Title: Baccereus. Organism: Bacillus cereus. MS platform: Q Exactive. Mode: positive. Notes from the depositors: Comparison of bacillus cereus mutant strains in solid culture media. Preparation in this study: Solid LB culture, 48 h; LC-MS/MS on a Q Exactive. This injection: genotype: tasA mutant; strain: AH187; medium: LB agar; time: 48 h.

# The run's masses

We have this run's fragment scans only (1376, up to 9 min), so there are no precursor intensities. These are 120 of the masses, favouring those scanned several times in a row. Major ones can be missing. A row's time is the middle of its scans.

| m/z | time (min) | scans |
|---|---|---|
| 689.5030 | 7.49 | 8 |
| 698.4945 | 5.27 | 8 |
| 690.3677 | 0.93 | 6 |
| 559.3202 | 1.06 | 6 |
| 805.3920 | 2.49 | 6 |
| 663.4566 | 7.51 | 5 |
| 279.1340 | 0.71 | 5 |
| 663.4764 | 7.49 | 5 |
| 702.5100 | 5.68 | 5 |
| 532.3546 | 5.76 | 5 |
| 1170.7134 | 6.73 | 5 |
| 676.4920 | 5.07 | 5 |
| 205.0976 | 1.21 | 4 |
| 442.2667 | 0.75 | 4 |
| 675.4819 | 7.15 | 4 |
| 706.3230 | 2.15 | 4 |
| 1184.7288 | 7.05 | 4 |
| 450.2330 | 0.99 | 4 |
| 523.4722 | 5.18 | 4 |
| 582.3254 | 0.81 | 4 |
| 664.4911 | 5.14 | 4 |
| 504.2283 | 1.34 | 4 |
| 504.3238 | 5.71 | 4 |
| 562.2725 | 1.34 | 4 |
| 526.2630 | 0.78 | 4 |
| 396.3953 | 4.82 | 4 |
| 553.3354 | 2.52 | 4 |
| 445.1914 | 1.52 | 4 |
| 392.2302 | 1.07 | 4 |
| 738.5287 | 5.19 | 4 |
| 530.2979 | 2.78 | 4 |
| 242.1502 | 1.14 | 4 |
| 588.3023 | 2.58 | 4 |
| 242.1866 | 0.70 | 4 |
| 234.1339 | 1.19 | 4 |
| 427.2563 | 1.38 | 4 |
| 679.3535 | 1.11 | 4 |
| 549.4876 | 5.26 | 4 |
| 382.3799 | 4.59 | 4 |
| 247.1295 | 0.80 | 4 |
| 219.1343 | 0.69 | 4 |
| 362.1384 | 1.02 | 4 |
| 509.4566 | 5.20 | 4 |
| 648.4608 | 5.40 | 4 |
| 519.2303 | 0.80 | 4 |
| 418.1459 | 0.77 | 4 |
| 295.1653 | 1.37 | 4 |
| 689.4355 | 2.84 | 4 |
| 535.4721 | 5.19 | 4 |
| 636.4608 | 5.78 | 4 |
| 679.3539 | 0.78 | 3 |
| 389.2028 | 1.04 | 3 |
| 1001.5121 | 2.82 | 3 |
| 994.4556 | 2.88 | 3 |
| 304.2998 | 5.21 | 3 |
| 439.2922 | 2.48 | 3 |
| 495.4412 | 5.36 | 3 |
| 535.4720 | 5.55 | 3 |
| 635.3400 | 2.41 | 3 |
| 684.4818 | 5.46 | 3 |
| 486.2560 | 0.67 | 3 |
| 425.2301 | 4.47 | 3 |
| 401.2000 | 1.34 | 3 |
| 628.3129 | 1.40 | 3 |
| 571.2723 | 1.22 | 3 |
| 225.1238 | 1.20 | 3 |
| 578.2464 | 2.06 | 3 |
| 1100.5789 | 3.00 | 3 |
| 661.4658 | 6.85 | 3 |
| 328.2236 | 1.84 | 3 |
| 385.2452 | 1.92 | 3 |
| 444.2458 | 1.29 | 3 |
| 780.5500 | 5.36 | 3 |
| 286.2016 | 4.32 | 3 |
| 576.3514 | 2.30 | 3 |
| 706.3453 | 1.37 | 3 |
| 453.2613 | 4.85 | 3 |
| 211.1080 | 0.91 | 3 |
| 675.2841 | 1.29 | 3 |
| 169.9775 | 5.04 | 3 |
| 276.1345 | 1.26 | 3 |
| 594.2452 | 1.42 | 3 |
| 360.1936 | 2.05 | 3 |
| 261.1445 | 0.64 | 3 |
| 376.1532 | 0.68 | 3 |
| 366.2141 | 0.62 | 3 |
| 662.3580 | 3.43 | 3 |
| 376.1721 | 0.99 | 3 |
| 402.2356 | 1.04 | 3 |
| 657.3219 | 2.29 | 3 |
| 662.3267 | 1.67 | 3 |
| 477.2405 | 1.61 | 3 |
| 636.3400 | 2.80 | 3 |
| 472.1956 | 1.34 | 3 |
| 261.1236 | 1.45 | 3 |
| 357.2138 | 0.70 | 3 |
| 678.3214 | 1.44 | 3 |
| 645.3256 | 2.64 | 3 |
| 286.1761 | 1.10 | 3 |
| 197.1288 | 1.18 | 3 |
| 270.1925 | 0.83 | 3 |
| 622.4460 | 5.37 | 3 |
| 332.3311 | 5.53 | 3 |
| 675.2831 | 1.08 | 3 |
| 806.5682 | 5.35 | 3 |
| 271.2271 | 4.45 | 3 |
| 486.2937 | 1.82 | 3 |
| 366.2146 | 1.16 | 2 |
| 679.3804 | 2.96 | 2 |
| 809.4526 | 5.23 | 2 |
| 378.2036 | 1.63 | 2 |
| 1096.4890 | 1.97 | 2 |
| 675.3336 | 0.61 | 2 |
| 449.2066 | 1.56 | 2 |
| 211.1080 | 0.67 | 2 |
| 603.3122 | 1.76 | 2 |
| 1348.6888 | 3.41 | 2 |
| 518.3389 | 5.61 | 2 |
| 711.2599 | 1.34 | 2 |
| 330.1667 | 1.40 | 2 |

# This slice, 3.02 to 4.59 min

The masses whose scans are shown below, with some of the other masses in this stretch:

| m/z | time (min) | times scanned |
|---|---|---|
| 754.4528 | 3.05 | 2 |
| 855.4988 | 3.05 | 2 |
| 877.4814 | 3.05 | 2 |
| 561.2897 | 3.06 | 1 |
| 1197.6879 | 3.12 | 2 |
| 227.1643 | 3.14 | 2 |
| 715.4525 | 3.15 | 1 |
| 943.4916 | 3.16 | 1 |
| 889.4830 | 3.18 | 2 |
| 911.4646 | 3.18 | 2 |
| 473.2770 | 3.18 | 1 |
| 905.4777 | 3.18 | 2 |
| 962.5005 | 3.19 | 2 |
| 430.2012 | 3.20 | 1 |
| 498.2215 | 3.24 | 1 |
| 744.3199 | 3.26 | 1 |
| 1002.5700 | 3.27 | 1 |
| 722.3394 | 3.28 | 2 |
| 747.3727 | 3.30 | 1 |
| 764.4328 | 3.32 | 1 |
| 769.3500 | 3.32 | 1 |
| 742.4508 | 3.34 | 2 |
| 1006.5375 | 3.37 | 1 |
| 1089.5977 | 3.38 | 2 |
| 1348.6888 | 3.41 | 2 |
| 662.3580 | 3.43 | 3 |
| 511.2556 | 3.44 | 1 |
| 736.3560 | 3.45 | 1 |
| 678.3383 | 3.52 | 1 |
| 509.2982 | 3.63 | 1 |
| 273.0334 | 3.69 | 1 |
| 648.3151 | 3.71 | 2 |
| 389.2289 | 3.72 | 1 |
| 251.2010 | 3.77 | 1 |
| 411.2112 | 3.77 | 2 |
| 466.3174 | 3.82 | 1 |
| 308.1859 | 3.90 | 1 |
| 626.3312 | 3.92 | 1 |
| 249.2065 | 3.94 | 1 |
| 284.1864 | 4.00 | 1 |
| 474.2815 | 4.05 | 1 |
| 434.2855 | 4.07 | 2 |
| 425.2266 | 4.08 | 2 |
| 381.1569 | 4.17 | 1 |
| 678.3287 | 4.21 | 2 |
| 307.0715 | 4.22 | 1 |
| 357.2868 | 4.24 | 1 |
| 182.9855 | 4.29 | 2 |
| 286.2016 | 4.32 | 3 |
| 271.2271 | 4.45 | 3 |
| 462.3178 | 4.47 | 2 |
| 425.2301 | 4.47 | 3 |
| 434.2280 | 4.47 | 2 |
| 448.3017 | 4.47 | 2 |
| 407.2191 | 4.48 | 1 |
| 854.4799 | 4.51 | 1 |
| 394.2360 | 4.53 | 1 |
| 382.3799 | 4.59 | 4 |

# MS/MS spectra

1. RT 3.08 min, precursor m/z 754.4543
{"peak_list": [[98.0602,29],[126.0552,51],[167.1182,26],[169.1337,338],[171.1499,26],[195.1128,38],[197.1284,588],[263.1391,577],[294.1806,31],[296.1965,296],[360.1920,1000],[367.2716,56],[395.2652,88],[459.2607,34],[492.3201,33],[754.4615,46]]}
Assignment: C39H60N7O8+; most likely C39H59N7O8 as [M+H]+. No structure assigned. Class: Polypeptides.
Ranked candidates for C39H59N7O8 [M+H]+: CC(C)C(N)C(=O)N1CCCC1C(=O)NC(C(=O)NC(C(=O)N1CCCC1C(=O)N1CCCC1C(=O)NC(Cc1ccccc1)C(=O)O)C(C)C)C(C)C (in silico), p=12%; none of these, p=88%
Peaks: 126.0552 = C6H8NO2+; 169.1337 = C9H17N2O+; 197.1284 = C10H17N2O2+; 263.1391 = C14H19N2O3+; 296.1965 = C15H26N3O3+; 360.1920 = C19H26N3O4+; 367.2716 = C19H35N4O3+

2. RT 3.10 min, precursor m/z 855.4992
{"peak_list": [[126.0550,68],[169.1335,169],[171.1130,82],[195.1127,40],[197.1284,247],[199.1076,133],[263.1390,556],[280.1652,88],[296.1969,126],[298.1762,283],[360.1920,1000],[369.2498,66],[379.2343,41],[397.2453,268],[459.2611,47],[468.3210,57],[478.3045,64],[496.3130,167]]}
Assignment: Tentatively CC(C)C(NC(=O)C(NC(=O)C1CCCN1C(=O)C(N)C(C)O)C(C)C)C(=O)NC(C(=O)N1CCCC1C(=O)N1CCCC1C(=O)NC(Cc1ccccc1)C(=O)O)C(C)C or a related isomer (C43H66N8O10, [M+H]+). Class: Polypeptides.
Peaks: 126.0550 = C6H8NO2+; 169.1335 = C9H17N2O+; 171.1130 = C8H15N2O2+; 195.1127 = C10H15N2O2+; 197.1284 = C10H17N2O2+; 199.1076 = C9H15N2O3+; 263.1390 = C14H19N2O3+; 280.1652 = C14H22N3O3+; 296.1969 = C15H26N3O3+; 298.1762 = C14H24N3O4+; 360.1920 = C19H26N3O4+

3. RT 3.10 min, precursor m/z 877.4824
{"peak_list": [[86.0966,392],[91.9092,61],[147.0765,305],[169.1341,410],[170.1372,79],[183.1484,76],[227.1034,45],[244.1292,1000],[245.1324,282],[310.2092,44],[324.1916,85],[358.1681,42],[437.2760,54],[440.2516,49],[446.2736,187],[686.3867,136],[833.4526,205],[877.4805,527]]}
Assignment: Elutes with scan 2, and the two masses fit one molecule, C43H66N8O10, as [M+H]+ there and [M+Na]+ here. That would make the ion C43H66N8NaO10+.
Ranked candidates for C43H66N8O10 [M+Na]+: CC(C)C(NC(=O)C(NC(=O)C1CCCN1C(=O)C(N)C(C)O)C(C)C)C(=O)NC(C(=O)N1CCCC1C(=O)N1CCCC1C(=O)NC(Cc1ccccc1)C(=O)O)C(C)C, p=39%; none of these, p=61%
Peaks: 86.0966 = C5H12N+; 147.0765 = C5H11N2O3+; 169.1341 = C9H17N2O+; 310.2092 = C11H28N5O5+; 358.1681 = C9H24N7O8+; 833.4526 = C41H62N8NaO9+ (loss of C2H4O); 877.4805 = precursor

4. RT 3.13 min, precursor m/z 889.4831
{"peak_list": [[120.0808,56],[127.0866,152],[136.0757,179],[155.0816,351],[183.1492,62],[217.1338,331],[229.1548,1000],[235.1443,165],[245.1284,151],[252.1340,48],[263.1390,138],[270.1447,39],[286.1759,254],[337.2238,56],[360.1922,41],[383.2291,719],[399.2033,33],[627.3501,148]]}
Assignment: Tentatively CCC(C)C(NC(=O)C1CCCN1C(=O)CNC(=O)C1CCCN1C(=O)C(Cc1ccccc1)NC(=O)C1CCCN1C(=O)C(Cc1ccc(O)cc1)NC(=O)C(N)C(C)C)C(=O)O or a related isomer (C46H64N8O10, [M+H]+). Class: Carboxylic acids and derivatives.
Ranked candidates for C46H64N8O10 [M+H]+: CCC(C)C(NC(=O)C1CCCN1C(=O)CNC(=O)C1CCCN1C(=O)C(Cc1ccccc1)NC(=O)C1CCCN1C(=O)C(Cc1ccc(O)cc1)NC(=O)C(N)C(C)C)C(=O)O, p=37%; CCC(C)C(NC(=O)C1CCCN1C(=O)CNC(=O)C1CCCN1C(=O)C(Cc1ccccc1)NC(=O)C1CCCN1C(=O)C(NC(=O)C(N)Cc1ccc(O)cc1)C(C)C)C(=O)O (in silico), p=3%; none of these, p=60%
Peaks: 120.0808 = C8H10N+; 127.0866 = C6H11N2O+; 136.0757 = C8H10NO+; 155.0816 = C7H11N2O2+; 183.1492 = C10H19N2O+; 217.1338 = C13H17N2O+; 229.1548 = C11H21N2O3+; 235.1443 = C13H19N2O2+; 245.1284 = C14H17N2O2+; 252.1340 = C12H18N3O3+; 263.1390 = C14H19N2O3+; 286.1759 = C13H24N3O4+; 337.2238 = C17H29N4O3+; 627.3501 = C32H47N6O7+

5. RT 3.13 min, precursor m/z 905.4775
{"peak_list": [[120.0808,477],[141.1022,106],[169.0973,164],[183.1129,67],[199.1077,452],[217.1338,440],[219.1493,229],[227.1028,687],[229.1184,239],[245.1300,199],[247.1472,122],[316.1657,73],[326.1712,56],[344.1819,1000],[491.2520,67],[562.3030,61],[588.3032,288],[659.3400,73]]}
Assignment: Tentatively CC(NC(=O)C(NC(=O)C(N)Cc1ccccc1)C(C)C)C(=O)N1CCCC1C(=O)NC(Cc1ccccc1)C(=O)N1CCCC1C(=O)NC(CCC(=O)O)C(=O)NC(C(=O)O)C(C)C or a related isomer (C46H64N8O11, [M+H]+). Class: Carboxylic acids and derivatives.
Peaks: 120.0808 = C8H10N+; 141.1022 = C7H13N2O+; 169.0973 = C8H13N2O2+; 183.1129 = C9H15N2O2+; 199.1077 = C9H15N2O3+; 217.1338 = C13H17N2O+; 219.1493 = C13H19N2O+; 227.1028 = C10H15N2O4+; 229.1184 = C10H17N2O4+; 316.1657 = C17H22N3O3+; 326.1712 = C15H24N3O5+; 344.1819 = C15H26N3O6+; 588.3032 = C29H42N5O8+; 659.3400 = C32H47N6O9+

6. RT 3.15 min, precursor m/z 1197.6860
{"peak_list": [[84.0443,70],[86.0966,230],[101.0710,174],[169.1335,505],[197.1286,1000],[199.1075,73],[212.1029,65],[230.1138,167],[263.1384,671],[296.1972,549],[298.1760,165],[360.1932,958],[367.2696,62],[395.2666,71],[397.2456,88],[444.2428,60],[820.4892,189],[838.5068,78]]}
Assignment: Small ions: 169.1335 C9H17N2O+, 101.0710 C4H9N2O+, 86.0966 C5H12N+, 84.0443 C4H6NO+.

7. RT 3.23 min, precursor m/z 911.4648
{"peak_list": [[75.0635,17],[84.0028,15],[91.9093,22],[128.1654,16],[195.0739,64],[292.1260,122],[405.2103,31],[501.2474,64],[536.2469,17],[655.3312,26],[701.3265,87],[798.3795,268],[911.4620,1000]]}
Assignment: Elutes with scan 4, and the two masses fit one molecule, C46H64N8O10, as [M+H]+ there and [M+Na]+ here. Tentatively CCC(C)C(NC(=O)C1CCCN1C(=O)CNC(=O)C1CCCN1C(=O)C(Cc1ccccc1)NC(=O)C1CCCN1C(=O)C(Cc1ccc(O)cc1)NC(=O)C(N)C(C)C)C(=O)O or a related isomer (C46H64N8O10, [M+Na]+). Class: Carboxylic acids and derivatives.
Peaks: 798.3795 = C40H53N7NaO9+; 911.4620 = precursor

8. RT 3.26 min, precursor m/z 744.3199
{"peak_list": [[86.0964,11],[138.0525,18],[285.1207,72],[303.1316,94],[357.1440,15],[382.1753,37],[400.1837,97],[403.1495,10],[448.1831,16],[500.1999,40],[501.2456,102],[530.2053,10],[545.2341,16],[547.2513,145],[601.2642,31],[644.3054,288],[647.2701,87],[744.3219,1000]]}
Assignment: C37H47N5NaO10+; most likely C37H47N5O10 as [M+Na]+. No structure assigned.
Peaks: 138.0525 = C5H9NNaO2+; 303.1316 = C14H20N2NaO4+; 357.1440 = C19H21N2O5+; 644.3054 = C33H43N5NaO7+; 744.3219 = precursor

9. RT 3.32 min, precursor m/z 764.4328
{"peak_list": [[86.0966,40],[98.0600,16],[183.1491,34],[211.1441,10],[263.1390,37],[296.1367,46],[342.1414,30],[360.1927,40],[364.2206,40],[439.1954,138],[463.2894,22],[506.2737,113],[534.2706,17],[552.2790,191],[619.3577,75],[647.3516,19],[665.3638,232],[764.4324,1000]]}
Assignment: Tentatively CCC(C)C(NC(=O)C(NC(=O)C1CCCN1C(=O)C(Cc1ccccc1)NC(=O)C1CCCN1C(=O)CN)C(C)CC)C(=O)NC(C(=O)O)C(C)C or a related isomer (C38H59N7O8, [M+Na]+). Class: Polypeptides.
Ranked candidates for C38H59N7O8 [M+Na]+: CCC(C)C(NC(=O)C(NC(=O)C1CCCN1C(=O)C(Cc1ccccc1)NC(=O)C1CCCN1C(=O)CN)C(C)CC)C(=O)NC(C(=O)O)C(C)C, p=34%; CCC(C)C(NC(=O)C1CCCN1C(=O)C(Cc1ccccc1)NC(=O)C1CCCN1C(=O)CN)C(=O)NC(CC(C)C)C(=O)NC(C(=O)O)C(C)C, p=16%; none of these, p=50%
Peaks: 86.0966 = C5H12N+; 98.0600 = C5H8NO+; 183.1491 = C10H19N2O+; 211.1441 = C11H19N2O2+; 263.1390 = C14H19N2O3+; 342.1414 = C13H20N5O6+; 619.3577 = C32H48N6NaO5+; 647.3516 = C33H48N6NaO6+; 764.4324 = precursor

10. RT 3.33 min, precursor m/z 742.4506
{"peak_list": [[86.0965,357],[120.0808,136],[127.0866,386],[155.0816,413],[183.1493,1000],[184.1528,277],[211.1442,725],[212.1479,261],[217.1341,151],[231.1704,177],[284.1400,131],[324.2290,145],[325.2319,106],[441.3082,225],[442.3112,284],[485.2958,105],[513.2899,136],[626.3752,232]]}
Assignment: Comes out with scan 9, and the two masses fit one molecule, C38H59N7O8, as [M+Na]+ there and [M+H]+ here. Tentatively CCC(C)C(NC(=O)C(NC(=O)C1CCCN1C(=O)C(Cc1ccccc1)NC(=O)C1CCCN1C(=O)CN)C(C)CC)C(=O)NC(C(=O)O)C(C)C or a related isomer (C38H59N7O8, [M+H]+). Class: Polypeptides.
Ranked candidates for C38H59N7O8 [M+H]+: CCC(C)C(NC(=O)C(NC(=O)C1CCCN1C(=O)C(Cc1ccccc1)NC(=O)C1CCCN1C(=O)CN)C(C)CC)C(=O)NC(C(=O)O)C(C)C, p=42%; CCC(C)C(NC(=O)C1CCCN1C(=O)C(Cc1ccccc1)NC(=O)C1CCCN1C(=O)CN)C(=O)NC(CC(C)C)C(=O)NC(C(=O)O)C(C)C, p=12%; none of these, p=46%
Peaks: 86.0965 = C5H12N+; 120.0808 = C8H10N+; 127.0866 = C6H11N2O+; 155.0816 = C7H11N2O2+; 183.1493 = C10H19N2O+; 211.1442 = C11H19N2O2+; 217.1341 = C13H17N2O+; 231.1704 = C11H23N2O3+; 284.1400 = C16H18N3O2+; 324.2290 = C17H30N3O3+; 441.3082 = C22H41N4O5+; 513.2899 = C22H39N7O7+•

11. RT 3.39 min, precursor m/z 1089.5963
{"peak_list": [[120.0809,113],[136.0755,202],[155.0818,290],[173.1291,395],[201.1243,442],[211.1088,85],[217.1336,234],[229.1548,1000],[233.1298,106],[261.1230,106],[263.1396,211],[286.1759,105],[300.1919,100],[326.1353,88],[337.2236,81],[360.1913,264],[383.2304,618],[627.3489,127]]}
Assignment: Tentatively CCC(C)C(NC(=O)C1CCCN1C(=O)CNC(=O)C1CCCN1C(=O)C(Cc1ccccc1)NC(=O)C1CCCN1C(=O)C(Cc1ccc(O)cc1)NC(=O)C(NC(=O)C(CC(C)C)NC(=O)C(N)CO)C(C)C)C(=O)O or a related isomer (C55H80N10O13, [M+H]+).
Peaks: 120.0809 = C8H10N+; 136.0755 = C8H10NO+; 155.0818 = C7H11N2O2+; 173.1291 = C8H17N2O2+; 201.1243 = C9H17N2O3+; 211.1088 = C10H15N2O3+; 217.1336 = C13H17N2O+; 229.1548 = C11H21N2O3+; 261.1230 = C14H17N2O3+; 263.1396 = C14H19N2O3+; 286.1759 = C13H24N3O4+; 300.1919 = C14H26N3O4+; 360.1913 = C19H26N3O4+

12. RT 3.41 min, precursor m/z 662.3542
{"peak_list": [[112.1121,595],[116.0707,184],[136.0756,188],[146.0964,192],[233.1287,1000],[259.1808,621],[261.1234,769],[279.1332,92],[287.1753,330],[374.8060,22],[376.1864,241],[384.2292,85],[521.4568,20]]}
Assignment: Tentative composition C36H48N5O7+.
Peaks: 112.1121 = C7H14N+; 116.0707 = C5H10NO2+; 136.0756 = C8H10NO+; 146.0964 = C10H12N+; 233.1287 = C13H17N2O2+; 259.1808 = C16H23N2O+; 261.1234 = C14H17N2O3+; 287.1753 = C17H23N2O2+; 376.1864 = C19H26N3O5+; 384.2292 = C22H30N3O3+

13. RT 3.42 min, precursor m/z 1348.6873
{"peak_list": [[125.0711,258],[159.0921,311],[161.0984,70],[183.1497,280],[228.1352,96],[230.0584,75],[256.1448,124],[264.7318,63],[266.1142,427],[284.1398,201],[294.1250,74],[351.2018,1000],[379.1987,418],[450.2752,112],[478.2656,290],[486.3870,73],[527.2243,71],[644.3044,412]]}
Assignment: Tentative composition C63H94N15O18+.
Peaks: 125.0711 = C6H9N2O+; 159.0921 = C10H11N2+; 183.1497 = C10H19N2O+; 228.1352 = C10H18N3O3+; 256.1448 = C15H18N3O+; 284.1398 = C16H18N3O2+; 450.2752 = C27H36N3O3+; 486.3870 = C22H48N9O3+

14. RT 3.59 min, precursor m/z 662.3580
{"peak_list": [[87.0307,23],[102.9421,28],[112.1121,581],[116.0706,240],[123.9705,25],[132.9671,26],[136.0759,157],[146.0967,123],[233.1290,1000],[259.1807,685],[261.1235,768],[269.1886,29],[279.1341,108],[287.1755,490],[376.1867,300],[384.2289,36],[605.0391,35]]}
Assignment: Tentative composition C36H48N5O7+.
Peaks: 112.1121 = C7H14N+; 116.0706 = C5H10NO2+; 136.0759 = C8H10NO+; 146.0967 = C10H12N+; 233.1290 = C13H17N2O2+; 259.1807 = C16H23N2O+; 261.1235 = C14H17N2O3+; 279.1341 = C14H19N2O4+; 287.1755 = C17H23N2O2+; 376.1867 = C19H26N3O5+

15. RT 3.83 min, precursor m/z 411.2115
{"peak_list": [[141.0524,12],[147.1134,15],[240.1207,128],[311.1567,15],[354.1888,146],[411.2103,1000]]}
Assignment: Tentative composition C18H32N2NaO7+. This scan alone may not settle the call.
Peaks: 141.0524 = C5H10NaO3+; 147.1134 = C6H15N2O2+; 240.1207 = C10H19NNaO4+; 354.1888 = C16H29NNaO6+ (loss of C2H3NO); 411.2103 = precursor

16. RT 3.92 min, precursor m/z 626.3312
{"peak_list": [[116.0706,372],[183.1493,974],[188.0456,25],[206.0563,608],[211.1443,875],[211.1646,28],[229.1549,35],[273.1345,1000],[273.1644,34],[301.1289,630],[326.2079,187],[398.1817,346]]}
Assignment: C31H44N7O7+; most likely C31H43N7O7 as [M+H]+. No structure assigned.
Peaks: 116.0706 = C5H10NO2+; 183.1493 = C10H19N2O+; 206.0563 = C9H8N3O3+; 211.1443 = C11H19N2O2+; 398.1817 = C20H24N5O4+

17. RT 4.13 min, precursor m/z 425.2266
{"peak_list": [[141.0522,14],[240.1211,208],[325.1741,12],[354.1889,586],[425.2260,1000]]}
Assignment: C19H34N2NaO7+; most likely C19H34N2O7 as [M+Na]+. No structure assigned. Class: Peptidomimetics.
Ranked candidates for C19H34N2O7 [M+Na]+: CC(C)CC(OC(=O)C(NC(=O)C(O)C(C)C)C(C)C)C(=O)NC(C)C(=O)O, p=35%; none of these, p=65%
Peaks: 240.1211 = C10H19NNaO4+; 354.1889 = C16H29NNaO6+ (loss of C3H5NO); 425.2260 = precursor

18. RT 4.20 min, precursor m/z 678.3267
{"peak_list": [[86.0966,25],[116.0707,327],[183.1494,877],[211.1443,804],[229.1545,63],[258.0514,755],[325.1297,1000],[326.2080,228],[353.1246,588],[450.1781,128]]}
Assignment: Small ions: 116.0707 C5H10NO2+.

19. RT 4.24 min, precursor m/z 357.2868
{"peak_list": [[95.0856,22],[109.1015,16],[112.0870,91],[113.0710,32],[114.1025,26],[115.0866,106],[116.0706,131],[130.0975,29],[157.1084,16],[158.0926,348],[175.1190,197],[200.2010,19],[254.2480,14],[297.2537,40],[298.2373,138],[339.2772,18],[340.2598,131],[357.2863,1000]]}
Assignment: [M+H]+, C18H36N4O3, CCCCCCCCCCCC(=O)NC(CCCN=C(N)N)C(=O)O, Arg-C12:0 [level 2] Branching and double-bond position are not determined by this spectrum. Class: Organic acids and derivatives > Carboxylic acids and derivatives.
Peaks: 95.0856 = C7H11+; 109.1015 = C8H13+; 112.0870 = C5H10N3+; 113.0710 = C5H9N2O+; 114.1025 = C5H12N3+; 115.0866 = C5H11N2O+; 116.0706 = C5H10NO2+; 130.0975 = C5H12N3O+; 157.1084 = C6H13N4O+; 158.0926 = C6H12N3O2+; 175.1190 = C6H15N4O2+; 200.2010 = C12H26NO+; 254.2480 = C16H32NO+; 297.2537 = C17H33N2O2+ (loss of CH4N2O); 298.2373 = C17H32NO3+ (loss of CH5N3); 340.2598 = C18H34N3O3+ (loss of NH3); 357.2863 = precursor

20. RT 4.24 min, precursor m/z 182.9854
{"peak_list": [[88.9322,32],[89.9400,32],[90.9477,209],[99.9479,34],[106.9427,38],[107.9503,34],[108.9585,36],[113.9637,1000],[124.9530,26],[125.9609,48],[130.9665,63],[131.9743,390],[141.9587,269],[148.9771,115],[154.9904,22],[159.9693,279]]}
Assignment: Reads as inorganic or metal-containing ion.

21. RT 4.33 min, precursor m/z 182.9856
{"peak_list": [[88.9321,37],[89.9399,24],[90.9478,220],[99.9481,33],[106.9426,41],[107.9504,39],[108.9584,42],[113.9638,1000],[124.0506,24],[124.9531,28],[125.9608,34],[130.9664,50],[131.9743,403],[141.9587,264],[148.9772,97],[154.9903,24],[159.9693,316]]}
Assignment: Reads as inorganic or metal-containing ion.

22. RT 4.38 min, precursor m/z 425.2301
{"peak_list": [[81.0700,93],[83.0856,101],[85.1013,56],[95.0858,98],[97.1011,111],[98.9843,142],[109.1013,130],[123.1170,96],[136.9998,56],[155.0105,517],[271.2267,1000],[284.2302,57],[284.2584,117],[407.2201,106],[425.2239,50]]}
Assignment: Tentative composition C19H38O8P+. Class: Glycerophospholipids.
Peaks: 81.0700 = C6H9+; 83.0856 = C6H11+; 85.1013 = C6H13+; 95.0858 = C7H11+; 97.1011 = C7H13+; 98.9843 = H4O4P+; 109.1013 = C8H13+; 123.1170 = C9H15+; 136.9998 = C3H6O4P+; 155.0105 = C3H8O5P+; 271.2267 = C16H31O3+; 407.2201 = C19H36O7P+ (loss of H2O)

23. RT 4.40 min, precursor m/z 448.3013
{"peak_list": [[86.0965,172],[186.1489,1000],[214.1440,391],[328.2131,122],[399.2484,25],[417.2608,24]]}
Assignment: Tentative composition C21H42N3O7+. This scan alone may not settle the call.
Peaks: 86.0965 = C5H12N+; 186.1489 = C10H20NO2+; 214.1440 = C11H20NO3+; 328.2131 = C17H30NO5+

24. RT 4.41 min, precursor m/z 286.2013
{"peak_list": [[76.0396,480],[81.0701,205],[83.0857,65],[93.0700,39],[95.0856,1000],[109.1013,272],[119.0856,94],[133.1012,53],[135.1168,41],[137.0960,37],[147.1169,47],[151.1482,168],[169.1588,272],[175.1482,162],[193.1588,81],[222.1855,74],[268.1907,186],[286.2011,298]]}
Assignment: Composition C15H28NO4+; not identified further. Class: Carboxylic acids and derivatives.
Peaks: 76.0396 = C2H6NO2+; 81.0701 = C6H9+; 83.0857 = C6H11+; 95.0856 = C7H11+; 109.1013 = C8H13+; 119.0856 = C9H11+; 133.1012 = C10H13+; 135.1168 = C10H15+; 147.1169 = C11H15+; 151.1482 = C11H19+; 169.1588 = C11H21O+; 175.1482 = C13H19+; 193.1588 = C13H21O+ (loss of C2H7NO3); 222.1855 = C14H24NO+ (loss of CH2O2 + H2O); 268.1907 = C15H26NO3+ (loss of H2O); 286.2011 = precursor

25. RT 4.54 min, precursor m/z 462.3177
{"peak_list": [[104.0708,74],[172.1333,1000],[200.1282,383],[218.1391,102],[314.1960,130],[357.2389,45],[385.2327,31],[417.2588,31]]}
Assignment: C22H44N3O7+; most likely C22H40N2O7 as [M+NH4]+. No structure assigned. Class: Peptidomimetics.
Peaks: 104.0708 = C4H10NO2+; 172.1333 = C9H18NO2+; 200.1282 = C10H18NO3+; 218.1391 = C10H20NO4+; 314.1960 = C16H28NO5+; 357.2389 = C18H33N2O5+

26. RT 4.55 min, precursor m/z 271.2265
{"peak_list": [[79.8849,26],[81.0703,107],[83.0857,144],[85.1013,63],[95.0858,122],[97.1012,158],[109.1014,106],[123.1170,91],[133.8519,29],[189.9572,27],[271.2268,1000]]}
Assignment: A weak lead: MG 13:0, C16H32O4, [M+H-H2O]+.
Peaks: 81.0703 = C6H9+; 83.0857 = C6H11+; 85.1013 = C6H13+; 95.0858 = C7H11+; 97.1012 = C7H13+; 109.1014 = C8H13+; 123.1170 = C9H15+; 271.2268 = precursor

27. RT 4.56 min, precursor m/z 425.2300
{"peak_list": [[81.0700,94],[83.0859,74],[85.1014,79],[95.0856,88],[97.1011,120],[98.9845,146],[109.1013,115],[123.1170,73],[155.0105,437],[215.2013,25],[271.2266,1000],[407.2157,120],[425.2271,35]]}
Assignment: Tentative composition C19H38O8P+. Class: Glycerophospholipids.
Peaks: 81.0700 = C6H9+; 83.0859 = C6H11+; 85.1014 = C6H13+; 95.0856 = C7H11+; 97.1011 = C7H13+; 98.9845 = H4O4P+; 109.1013 = C8H13+; 123.1170 = C9H15+; 155.0105 = C3H8O5P+; 271.2266 = C16H31O3+; 425.2271 = precursor

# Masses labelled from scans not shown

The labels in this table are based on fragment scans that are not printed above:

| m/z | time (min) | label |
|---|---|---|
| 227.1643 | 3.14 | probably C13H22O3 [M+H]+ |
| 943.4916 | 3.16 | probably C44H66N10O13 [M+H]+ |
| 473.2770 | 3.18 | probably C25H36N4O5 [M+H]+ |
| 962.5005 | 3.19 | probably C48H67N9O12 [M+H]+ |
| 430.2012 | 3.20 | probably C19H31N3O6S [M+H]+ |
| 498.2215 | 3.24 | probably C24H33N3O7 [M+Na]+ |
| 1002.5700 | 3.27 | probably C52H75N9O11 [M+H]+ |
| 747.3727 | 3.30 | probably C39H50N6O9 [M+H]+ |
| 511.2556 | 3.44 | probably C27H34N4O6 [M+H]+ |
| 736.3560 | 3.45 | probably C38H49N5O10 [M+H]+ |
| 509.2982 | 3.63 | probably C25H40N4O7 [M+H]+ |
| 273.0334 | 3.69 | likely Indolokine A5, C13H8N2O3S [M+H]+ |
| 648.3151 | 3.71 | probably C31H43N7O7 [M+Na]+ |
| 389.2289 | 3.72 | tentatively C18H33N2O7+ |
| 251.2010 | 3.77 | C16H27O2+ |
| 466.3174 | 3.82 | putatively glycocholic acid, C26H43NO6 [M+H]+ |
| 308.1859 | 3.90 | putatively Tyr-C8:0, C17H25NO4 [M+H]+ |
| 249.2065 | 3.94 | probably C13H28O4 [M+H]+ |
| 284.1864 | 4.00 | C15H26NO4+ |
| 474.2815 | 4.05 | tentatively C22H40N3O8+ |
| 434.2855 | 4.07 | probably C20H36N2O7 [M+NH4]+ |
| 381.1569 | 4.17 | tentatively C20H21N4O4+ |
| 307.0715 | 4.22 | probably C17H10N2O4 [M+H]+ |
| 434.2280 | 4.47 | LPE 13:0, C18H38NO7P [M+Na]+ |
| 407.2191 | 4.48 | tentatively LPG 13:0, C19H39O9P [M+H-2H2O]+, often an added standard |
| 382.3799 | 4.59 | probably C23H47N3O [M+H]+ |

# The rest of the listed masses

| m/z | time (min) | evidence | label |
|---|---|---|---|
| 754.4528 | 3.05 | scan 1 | probably C39H59N7O8 [M+H]+ |
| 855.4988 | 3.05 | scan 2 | tentatively CC(C)C(NC(=O)C(NC(=O)C1CCCN1C(=O)C(N)C(C)O)C(C)C)C(=O)NC(C(=O)N1CCCC1C(=O)N1CCCC1C(=O)NC(Cc1ccccc1)C(=O)O)C(C)C or an isomer, C43H66N8O10 [M+H]+ |
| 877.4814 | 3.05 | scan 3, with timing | probably [M+Na]+ of the molecule that gives 855.4988 (C43H66N8O10) |
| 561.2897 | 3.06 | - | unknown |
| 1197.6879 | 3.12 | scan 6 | unknown |
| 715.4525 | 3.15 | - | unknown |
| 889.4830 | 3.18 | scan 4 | tentatively CCC(C)C(NC(=O)C1CCCN1C(=O)CNC(=O)C1CCCN1C(=O)C(Cc1ccccc1)NC(=O)C1CCCN1C(=O)C(Cc1ccc(O)cc1)NC(=O)C(N)C(C)C)C(=O)O or an isomer, C46H64N8O10 [M+H]+ |
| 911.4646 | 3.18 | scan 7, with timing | probably [M+Na]+ of the molecule that gives 889.4830 (C46H64N8O10) |
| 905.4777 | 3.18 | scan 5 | tentatively CC(NC(=O)C(NC(=O)C(N)Cc1ccccc1)C(C)C)C(=O)N1CCCC1C(=O)NC(Cc1ccccc1)C(=O)N1CCCC1C(=O)NC(CCC(=O)O)C(=O)NC(C(=O)O)C(C)C or an isomer, C46H64N8O11 [M+H]+ |
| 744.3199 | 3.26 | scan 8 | probably C37H47N5O10 [M+Na]+ |
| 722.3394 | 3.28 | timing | probably [M+H]+ of the molecule that gives 744.3199 (C37H47N5O10) |
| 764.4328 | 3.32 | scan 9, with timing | probably [M+Na]+ of the molecule that gives 742.4508 (C38H59N7O8) |
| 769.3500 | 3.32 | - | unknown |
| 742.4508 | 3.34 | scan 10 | tentatively CCC(C)C(NC(=O)C(NC(=O)C1CCCN1C(=O)C(Cc1ccccc1)NC(=O)C1CCCN1C(=O)CN)C(C)CC)C(=O)NC(C(=O)O)C(C)C or an isomer, C38H59N7O8 [M+H]+ |
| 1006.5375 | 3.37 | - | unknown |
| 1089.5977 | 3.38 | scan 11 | tentatively CCC(C)C(NC(=O)C1CCCN1C(=O)CNC(=O)C1CCCN1C(=O)C(Cc1ccccc1)NC(=O)C1CCCN1C(=O)C(Cc1ccc(O)cc1)NC(=O)C(NC(=O)C(CC(C)C)NC(=O)C(N)CO)C(C)C)C(=O)O or an isomer, C55H80N10O13 [M+H]+ |
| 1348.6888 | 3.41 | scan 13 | tentatively C63H94N15O18+ |
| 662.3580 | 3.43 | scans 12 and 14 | tentatively C36H48N5O7+ |
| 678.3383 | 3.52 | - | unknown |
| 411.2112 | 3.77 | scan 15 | tentatively C18H32N2NaO7+ |
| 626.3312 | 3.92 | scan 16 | probably C31H43N7O7 [M+H]+ |
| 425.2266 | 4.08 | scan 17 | probably C19H34N2O7 [M+Na]+ |
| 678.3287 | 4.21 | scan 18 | unknown |
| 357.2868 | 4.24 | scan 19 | putatively Arg-C12:0 or an isomer, C18H36N4O3 [M+H]+ |
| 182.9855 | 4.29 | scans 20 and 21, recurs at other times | probably an inorganic or metal-containing ion (perhaps background, or a peak's tail) |
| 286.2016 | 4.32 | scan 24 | C15H28NO4+ |
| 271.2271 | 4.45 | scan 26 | tentatively MG 13:0, C16H32O4 [M+H-H2O]+, often an added standard |
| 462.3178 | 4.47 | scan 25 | probably C22H40N2O7 [M+NH4]+ |
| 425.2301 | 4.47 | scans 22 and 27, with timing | probably [M+H-H2O]+ of the molecule that gives 407.2191 (tentatively LPG 13:0), often an added standard |
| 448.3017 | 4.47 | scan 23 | tentatively C21H42N3O7+ |
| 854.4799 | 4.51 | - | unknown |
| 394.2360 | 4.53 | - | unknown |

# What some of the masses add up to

- At 3.05 min, 2 masses probably come from one molecule, tentatively CC(C)C(NC(=O)C(NC(=O)C1CCCN1C(=O)C(N)C(C)O)C(C)C)C(=O)NC(C(=O)N1CCCC1C(=O)N1CCCC1C(=O)NC(Cc1ccccc1)C(=O)O)C(C)C or an isomer (C43H66N8O10): 855.4988 [M+H]+ and 877.4814 [M+Na]+.
- At 3.18 min, 2 masses probably come from one molecule, tentatively CCC(C)C(NC(=O)C1CCCN1C(=O)CNC(=O)C1CCCN1C(=O)C(Cc1ccccc1)NC(=O)C1CCCN1C(=O)C(Cc1ccc(O)cc1)NC(=O)C(N)C(C)C)C(=O)O or an isomer (C46H64N8O10): 889.4830 [M+H]+ and 911.4646 [M+Na]+.
- At 3.26 min, 2 masses probably come from one molecule, C37H47N5O10: 744.3199 [M+Na]+ and 722.3394 [M+H]+.
- At 3.34 min, 2 masses probably come from one molecule, tentatively CCC(C)C(NC(=O)C(NC(=O)C1CCCN1C(=O)C(Cc1ccccc1)NC(=O)C1CCCN1C(=O)CN)C(C)CC)C(=O)NC(C(=O)O)C(C)C or an isomer (C38H59N7O8): 742.4508 [M+H]+ and 764.4328 [M+Na]+.
- At 4.48 min, 2 masses probably come from one molecule, tentatively LPG 13:0 (C19H39O9P), often an added standard: 407.2191 [M+H-2H2O]+ and 425.2301 [M+H-H2O]+.